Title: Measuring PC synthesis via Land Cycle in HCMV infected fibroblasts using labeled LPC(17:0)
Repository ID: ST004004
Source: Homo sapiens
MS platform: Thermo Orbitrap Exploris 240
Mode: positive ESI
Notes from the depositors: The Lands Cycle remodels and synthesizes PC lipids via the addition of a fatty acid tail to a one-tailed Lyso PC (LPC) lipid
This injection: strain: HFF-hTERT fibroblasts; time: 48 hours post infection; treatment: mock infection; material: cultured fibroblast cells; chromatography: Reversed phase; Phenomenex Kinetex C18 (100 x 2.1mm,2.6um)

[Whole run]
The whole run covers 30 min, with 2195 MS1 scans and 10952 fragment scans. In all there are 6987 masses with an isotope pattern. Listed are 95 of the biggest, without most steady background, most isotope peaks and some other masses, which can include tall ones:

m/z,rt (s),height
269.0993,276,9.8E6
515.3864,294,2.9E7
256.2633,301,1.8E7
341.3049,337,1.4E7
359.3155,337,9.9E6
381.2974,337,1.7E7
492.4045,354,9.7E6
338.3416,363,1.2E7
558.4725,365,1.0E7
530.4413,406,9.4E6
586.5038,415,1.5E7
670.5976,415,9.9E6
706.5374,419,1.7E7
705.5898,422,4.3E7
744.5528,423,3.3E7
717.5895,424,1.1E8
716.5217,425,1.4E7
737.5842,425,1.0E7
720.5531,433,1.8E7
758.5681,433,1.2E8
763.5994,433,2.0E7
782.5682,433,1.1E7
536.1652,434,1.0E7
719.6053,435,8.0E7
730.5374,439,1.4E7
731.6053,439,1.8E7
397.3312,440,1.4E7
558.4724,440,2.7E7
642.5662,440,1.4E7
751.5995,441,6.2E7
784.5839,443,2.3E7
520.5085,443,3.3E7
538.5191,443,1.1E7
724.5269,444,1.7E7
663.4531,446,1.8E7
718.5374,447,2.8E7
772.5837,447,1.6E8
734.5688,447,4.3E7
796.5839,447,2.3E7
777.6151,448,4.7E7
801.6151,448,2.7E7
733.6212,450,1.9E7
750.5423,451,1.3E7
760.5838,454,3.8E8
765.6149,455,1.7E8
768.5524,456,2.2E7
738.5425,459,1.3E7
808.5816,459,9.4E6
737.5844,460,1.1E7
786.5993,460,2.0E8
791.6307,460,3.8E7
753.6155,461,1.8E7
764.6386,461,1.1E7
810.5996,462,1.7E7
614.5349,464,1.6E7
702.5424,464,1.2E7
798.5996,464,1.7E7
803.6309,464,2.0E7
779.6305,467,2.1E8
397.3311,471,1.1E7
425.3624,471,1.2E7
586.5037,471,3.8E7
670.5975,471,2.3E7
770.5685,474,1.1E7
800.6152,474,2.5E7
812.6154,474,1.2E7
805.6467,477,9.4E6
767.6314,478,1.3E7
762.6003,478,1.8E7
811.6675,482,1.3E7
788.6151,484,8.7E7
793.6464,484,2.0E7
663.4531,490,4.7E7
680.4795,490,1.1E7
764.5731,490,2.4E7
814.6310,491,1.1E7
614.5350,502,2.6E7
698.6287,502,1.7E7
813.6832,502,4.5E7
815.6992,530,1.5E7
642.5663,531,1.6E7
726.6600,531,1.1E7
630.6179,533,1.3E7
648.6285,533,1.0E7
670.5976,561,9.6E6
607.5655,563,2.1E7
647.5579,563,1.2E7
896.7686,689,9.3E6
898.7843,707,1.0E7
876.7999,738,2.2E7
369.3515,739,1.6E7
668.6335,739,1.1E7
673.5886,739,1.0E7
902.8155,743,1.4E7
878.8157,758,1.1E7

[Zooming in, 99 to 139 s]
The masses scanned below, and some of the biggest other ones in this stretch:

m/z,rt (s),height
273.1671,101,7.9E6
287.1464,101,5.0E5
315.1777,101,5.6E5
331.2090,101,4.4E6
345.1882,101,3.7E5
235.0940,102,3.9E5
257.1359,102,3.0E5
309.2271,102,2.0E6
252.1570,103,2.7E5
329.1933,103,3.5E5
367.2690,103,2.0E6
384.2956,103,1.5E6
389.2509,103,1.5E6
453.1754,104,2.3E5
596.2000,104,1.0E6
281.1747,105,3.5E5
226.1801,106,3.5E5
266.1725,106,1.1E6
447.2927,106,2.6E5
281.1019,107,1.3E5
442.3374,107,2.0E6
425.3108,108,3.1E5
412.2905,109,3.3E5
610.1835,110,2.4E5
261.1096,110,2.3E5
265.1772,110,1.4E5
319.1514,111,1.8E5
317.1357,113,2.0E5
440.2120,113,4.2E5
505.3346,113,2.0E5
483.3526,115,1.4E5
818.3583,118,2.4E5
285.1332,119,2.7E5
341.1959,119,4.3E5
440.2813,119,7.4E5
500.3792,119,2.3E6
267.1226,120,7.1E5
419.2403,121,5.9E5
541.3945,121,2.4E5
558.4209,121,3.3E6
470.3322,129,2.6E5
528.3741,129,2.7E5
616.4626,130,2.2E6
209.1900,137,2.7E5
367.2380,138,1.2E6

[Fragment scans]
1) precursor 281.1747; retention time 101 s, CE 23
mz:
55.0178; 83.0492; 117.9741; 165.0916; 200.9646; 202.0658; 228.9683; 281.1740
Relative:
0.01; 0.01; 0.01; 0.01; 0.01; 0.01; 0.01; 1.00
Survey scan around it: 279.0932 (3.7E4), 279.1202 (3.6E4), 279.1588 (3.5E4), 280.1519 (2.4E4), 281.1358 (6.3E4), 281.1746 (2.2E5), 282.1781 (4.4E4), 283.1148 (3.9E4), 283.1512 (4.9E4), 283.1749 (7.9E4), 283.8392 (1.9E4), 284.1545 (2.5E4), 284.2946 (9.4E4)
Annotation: Best ion formula, uncertain: C16H25O4+.

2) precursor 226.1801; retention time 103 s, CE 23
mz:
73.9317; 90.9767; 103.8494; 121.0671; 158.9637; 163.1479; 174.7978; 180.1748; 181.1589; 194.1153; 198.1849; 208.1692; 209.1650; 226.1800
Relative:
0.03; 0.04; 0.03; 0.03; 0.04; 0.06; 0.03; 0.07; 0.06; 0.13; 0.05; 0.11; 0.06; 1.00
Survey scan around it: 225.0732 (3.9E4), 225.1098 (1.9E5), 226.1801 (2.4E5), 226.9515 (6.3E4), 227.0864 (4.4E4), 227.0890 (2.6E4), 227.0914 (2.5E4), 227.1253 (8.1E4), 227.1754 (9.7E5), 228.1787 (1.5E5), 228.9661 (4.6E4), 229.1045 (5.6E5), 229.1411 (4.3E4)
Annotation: The ion is C13H24NO2+. This scan alone may not settle the call.

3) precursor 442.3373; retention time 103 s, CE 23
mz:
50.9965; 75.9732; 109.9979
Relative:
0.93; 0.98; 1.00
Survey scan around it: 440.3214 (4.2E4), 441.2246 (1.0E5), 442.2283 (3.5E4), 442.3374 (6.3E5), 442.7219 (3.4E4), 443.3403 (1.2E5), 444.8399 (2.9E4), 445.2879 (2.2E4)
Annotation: Best ion formula, uncertain: C21H48NO8+. This scan alone may not settle the call.

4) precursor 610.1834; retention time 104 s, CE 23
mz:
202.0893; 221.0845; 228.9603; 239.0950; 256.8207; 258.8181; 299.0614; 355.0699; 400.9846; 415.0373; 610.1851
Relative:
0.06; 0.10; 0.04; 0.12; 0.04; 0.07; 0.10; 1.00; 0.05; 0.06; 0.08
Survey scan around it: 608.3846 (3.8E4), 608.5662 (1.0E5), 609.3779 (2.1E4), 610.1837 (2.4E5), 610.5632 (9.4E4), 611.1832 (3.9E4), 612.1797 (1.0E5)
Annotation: Reads as siloxane background ion. Confidence 0.95.

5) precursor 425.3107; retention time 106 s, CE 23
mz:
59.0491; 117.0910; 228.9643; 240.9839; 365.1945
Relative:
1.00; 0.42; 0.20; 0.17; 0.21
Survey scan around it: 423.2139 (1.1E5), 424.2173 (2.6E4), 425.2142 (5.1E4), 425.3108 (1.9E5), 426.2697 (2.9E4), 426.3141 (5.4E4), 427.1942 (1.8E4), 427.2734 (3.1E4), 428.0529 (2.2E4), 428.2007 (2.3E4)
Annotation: Likely PPG (7), CC(O)COC(C)COC(C)COC(C)COC(C)COC(C)COC(C)CO (C21H44O8, [M+H]+). Confidence 0.90. Class: Organooxygen compounds.
Annotated peaks: 59.0491 = C3H7O+; 117.0910 = C6H13O2+
Candidates for C21H44O8 [M+H]+, with the chance of each: PPG (7), CC(O)COC(C)COC(C)COC(C)COC(C)COC(C)COC(C)CO 0.90; none of these 0.10

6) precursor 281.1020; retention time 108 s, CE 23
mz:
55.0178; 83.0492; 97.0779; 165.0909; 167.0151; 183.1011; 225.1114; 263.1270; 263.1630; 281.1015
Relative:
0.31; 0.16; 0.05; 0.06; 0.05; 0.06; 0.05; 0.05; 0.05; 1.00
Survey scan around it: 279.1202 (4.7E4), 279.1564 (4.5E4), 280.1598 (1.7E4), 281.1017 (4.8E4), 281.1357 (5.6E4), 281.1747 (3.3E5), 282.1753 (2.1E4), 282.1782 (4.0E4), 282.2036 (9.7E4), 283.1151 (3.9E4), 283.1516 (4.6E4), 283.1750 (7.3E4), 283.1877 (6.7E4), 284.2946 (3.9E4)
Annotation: Best ion formula, uncertain: C14H17O6+. Confidence 0.58. The spectrum may be mixed.
Annotated peaks: 55.0178 = C3H3O+; 83.0492 = C5H7O+; 165.0909 = C10H13O2+; 183.1011 = C10H15O3+; 225.1114 = C12H17O4+; 281.1015 = C14H17O6+ precursor
Candidates for C14H18O7 [M+H-H2O]+, with the chance of each: pentaerythritol triacetate, C=CC(=O)OCC(CO)(COC(=O)C=C)COC(=O)C=C 0.15; none of these 0.85

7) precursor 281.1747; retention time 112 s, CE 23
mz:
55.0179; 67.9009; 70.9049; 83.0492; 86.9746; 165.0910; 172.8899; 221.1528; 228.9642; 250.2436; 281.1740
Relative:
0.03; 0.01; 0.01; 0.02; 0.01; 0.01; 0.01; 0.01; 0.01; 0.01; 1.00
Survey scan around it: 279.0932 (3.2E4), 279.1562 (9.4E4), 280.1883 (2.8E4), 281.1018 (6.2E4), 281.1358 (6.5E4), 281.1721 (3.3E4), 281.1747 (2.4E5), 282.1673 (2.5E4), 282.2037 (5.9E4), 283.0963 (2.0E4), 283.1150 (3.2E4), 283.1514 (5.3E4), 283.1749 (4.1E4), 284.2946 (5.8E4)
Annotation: Best ion formula, uncertain: C16H25O4+. Confidence 0.84.
Annotated peaks: 55.0179 = C3H3O+; 83.0492 = C5H7O+; 165.0910 = C10H13O2+; 221.1528 = C14H21O2+; 281.1740 = C16H25O4+ precursor
Candidates for C16H24O4 [M+H]+, with the chance of each: CC(C)=CC(=O)OC1CCCCC1OC(=O)C=C(C)C 0.11; none of these 0.89

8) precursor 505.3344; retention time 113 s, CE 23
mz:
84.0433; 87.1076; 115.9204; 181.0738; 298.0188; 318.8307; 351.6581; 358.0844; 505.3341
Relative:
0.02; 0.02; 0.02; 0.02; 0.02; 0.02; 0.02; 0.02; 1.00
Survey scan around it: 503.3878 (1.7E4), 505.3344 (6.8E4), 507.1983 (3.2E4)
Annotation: The ion is C24H50NaO9+. Another ion of the same compound would help confirm this.

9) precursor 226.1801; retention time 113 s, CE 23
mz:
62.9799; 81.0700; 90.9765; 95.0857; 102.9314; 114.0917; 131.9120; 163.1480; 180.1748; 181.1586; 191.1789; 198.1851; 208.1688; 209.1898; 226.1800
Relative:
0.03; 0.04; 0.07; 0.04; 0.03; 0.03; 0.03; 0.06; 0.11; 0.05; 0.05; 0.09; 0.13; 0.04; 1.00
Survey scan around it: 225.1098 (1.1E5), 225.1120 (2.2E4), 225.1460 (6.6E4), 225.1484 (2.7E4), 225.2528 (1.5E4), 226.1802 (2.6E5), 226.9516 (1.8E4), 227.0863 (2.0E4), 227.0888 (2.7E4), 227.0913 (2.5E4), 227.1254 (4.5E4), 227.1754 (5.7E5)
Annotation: The ion is C13H24NO2+. Confidence 0.99.
Annotated peaks: 81.0700 = C6H9+; 95.0857 = C7H11+; 114.0917 = C6H12NO+; 163.1480 = C12H19+; 180.1748 = C12H22N+; 181.1586 = C12H21O+; 198.1851 = C12H24NO+; 208.1688 = C13H22NO+; 226.1800 = C13H24NO2+ precursor

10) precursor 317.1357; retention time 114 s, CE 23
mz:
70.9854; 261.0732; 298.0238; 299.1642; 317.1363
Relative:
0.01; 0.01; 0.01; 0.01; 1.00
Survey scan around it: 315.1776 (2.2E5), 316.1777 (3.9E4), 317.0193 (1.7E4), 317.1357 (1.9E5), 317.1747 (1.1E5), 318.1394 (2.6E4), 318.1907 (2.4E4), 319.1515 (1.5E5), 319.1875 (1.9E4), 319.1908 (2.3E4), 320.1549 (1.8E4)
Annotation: Best ion formula, uncertain: C16H22NaO5+.

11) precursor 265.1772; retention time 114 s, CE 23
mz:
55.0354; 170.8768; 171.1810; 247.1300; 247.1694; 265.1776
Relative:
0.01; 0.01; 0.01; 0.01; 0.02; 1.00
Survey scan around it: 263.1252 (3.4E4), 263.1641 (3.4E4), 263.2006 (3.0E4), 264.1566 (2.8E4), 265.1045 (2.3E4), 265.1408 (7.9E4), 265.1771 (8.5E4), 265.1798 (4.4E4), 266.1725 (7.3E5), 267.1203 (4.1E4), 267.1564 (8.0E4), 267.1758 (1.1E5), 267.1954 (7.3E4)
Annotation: Best ion formula, uncertain: C14H26NaO3+. Another ion of the same compound would help confirm this. The spectrum may be mixed.

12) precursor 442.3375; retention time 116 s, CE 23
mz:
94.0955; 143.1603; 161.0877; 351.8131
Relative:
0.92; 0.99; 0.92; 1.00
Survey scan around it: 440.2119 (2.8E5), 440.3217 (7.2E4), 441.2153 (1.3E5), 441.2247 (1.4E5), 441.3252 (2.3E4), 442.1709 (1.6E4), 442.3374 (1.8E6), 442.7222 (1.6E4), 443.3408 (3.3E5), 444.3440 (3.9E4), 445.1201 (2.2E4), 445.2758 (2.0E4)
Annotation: Best ion formula, uncertain: C21H48NO8+. This scan alone may not settle the call.

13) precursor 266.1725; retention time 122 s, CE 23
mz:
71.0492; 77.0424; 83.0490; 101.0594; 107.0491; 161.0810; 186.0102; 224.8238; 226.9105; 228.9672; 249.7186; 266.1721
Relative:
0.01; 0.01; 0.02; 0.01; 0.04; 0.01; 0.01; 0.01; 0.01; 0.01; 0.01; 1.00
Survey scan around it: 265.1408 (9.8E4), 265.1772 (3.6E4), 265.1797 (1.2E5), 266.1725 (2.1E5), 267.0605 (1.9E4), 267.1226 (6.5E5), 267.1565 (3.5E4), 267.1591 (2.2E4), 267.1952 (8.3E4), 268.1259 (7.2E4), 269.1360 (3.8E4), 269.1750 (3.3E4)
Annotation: No formula scored well. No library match.

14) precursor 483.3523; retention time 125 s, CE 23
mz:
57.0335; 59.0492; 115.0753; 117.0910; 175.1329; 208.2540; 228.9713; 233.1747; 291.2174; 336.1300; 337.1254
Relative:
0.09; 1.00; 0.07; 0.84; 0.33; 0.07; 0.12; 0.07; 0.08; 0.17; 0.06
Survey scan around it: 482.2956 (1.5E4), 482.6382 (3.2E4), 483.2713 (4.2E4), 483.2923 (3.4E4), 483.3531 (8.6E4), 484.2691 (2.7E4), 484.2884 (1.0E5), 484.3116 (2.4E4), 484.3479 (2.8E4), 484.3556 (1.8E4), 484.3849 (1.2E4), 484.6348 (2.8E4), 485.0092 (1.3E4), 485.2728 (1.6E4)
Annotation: Tentative: PPG (8) (C24H50O9, [M+H]+), CC(O)COC(C)COC(C)COC(C)COC(C)COC(C)COC(C)COC(C)CO, or a close isomer. Compound class: Organic oxygen compounds > Organooxygen compounds.
Annotated peaks: 57.0335 = C3H5O+; 59.0492 = C3H7O+; 115.0753 = C6H11O2+; 117.0910 = C6H13O2+; 175.1329 = C9H19O3+; 233.1747 = C12H25O4+

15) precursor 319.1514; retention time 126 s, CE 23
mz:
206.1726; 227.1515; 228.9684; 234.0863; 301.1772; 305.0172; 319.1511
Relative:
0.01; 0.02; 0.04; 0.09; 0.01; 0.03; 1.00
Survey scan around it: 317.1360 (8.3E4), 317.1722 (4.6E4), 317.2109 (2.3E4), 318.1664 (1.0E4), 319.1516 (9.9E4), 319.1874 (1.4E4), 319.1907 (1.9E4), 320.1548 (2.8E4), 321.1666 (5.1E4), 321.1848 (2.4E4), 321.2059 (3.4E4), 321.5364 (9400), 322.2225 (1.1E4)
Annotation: Best ion formula, uncertain: C16H24NaO5+. Another ion of the same compound would help confirm this.

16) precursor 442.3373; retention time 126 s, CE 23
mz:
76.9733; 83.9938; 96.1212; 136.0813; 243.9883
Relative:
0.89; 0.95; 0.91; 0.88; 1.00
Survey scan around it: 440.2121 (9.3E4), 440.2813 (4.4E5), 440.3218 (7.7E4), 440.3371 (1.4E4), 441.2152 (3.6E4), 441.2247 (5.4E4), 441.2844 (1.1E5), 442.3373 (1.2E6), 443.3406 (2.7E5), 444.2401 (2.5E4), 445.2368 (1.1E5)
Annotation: Best ion formula, uncertain: C21H48NO8+. This scan alone may not settle the call.

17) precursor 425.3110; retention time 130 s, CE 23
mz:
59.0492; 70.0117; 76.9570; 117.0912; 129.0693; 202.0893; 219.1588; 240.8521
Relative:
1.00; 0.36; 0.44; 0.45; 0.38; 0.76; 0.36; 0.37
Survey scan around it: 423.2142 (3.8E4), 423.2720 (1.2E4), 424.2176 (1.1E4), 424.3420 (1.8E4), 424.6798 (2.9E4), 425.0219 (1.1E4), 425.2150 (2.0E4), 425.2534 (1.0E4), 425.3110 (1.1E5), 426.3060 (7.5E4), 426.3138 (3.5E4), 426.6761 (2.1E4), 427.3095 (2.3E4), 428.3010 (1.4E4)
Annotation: Likely PPG (7), CC(O)COC(C)COC(C)COC(C)COC(C)COC(C)COC(C)CO (C21H44O8, [M+H]+). Confidence 0.85.
Annotated peaks: 59.0492 = C3H7O+; 117.0912 = C6H13O2+; 129.0693 = C10H9+; 219.1588 = C11H23O4+
Candidates for C21H44O8 [M+H]+, with the chance of each: PPG (7), CC(O)COC(C)COC(C)COC(C)COC(C)COC(C)COC(C)CO 0.85; none of these 0.15

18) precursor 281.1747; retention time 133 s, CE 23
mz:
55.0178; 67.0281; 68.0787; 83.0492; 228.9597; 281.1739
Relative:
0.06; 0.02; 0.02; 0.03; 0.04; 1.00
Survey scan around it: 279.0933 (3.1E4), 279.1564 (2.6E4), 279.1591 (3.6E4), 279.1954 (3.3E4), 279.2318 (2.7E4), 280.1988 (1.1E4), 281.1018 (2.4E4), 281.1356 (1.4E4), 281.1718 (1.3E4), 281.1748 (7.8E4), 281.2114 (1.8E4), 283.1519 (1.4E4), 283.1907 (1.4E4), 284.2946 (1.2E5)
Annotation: Best ion formula, uncertain: C16H25O4+. Confidence 0.88.
Annotated peaks: 55.0178 = C3H3O+; 83.0492 = C5H7O+; 281.1739 = C16H25O4+ precursor

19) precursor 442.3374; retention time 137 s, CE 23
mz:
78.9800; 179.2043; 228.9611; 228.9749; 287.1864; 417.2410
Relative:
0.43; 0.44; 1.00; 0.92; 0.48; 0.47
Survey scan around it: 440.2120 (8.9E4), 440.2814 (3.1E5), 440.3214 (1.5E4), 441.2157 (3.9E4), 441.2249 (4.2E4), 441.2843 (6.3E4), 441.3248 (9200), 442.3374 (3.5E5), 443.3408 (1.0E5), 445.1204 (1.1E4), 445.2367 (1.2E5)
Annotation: Best ion formula, uncertain: C21H48NO8+. Another ion of the same compound would help confirm this.

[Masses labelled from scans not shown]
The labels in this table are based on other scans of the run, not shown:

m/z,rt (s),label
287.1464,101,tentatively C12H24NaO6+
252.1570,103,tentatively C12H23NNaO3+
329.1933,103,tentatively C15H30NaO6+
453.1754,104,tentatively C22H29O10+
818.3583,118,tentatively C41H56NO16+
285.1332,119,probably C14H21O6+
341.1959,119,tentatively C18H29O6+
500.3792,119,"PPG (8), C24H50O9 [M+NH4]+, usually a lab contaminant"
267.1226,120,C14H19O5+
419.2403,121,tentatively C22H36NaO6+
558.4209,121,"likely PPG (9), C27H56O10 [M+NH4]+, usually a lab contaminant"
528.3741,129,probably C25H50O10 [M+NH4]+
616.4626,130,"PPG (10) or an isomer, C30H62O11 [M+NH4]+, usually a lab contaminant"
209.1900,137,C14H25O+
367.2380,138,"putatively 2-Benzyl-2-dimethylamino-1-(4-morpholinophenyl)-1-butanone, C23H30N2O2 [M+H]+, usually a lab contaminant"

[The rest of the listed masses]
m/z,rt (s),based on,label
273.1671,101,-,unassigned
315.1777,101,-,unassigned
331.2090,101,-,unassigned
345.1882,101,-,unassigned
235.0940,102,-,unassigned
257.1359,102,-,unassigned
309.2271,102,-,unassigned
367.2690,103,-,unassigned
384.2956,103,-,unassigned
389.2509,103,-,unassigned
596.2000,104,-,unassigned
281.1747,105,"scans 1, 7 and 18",tentatively C16H25O4+
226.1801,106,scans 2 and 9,probably C13H24NO2+
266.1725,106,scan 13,unassigned
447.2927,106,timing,"probably [M+Na]+ of the molecule that gives 425.3108 (likely PPG (7)), usually a lab contaminant"
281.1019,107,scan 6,tentatively C14H17O6+ (the spectrum may be mixed)
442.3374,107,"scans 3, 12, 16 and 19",tentatively C21H48NO8+
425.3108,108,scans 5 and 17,"likely PPG (7), C21H44O8 [M+H]+, usually a lab contaminant"
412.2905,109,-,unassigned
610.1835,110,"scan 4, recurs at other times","probably a siloxane background ion (perhaps background, or a peak's tail)"
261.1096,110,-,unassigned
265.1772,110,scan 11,tentatively C14H26NaO3+ (the spectrum may be mixed)
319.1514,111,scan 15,tentatively C16H24NaO5+
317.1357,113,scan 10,tentatively C16H22NaO5+
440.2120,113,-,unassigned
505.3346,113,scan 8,probably C24H50NaO9+
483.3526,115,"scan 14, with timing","probably [M+H]+ of the molecule that gives 500.3792 (PPG (8)), usually a lab contaminant"
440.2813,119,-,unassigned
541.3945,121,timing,"probably [M+H]+ of the molecule that gives 558.4209 (likely PPG (9)), usually a lab contaminant"
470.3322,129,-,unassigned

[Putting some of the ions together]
- At 108 s, 2 masses probably come from one molecule, likely PPG (7) (C21H44O8), usually a lab contaminant: 425.3108 [M+H]+ and 447.2927 [M+Na]+.
- At 119 s, 2 masses probably come from one molecule, PPG (8) (C24H50O9), usually a lab contaminant: 500.3792 [M+NH4]+ and 483.3526 [M+H]+.
- At 121 s, 2 masses probably come from one molecule, likely PPG (9) (C27H56O10), usually a lab contaminant: 558.4209 [M+NH4]+ and 541.3945 [M+H]+.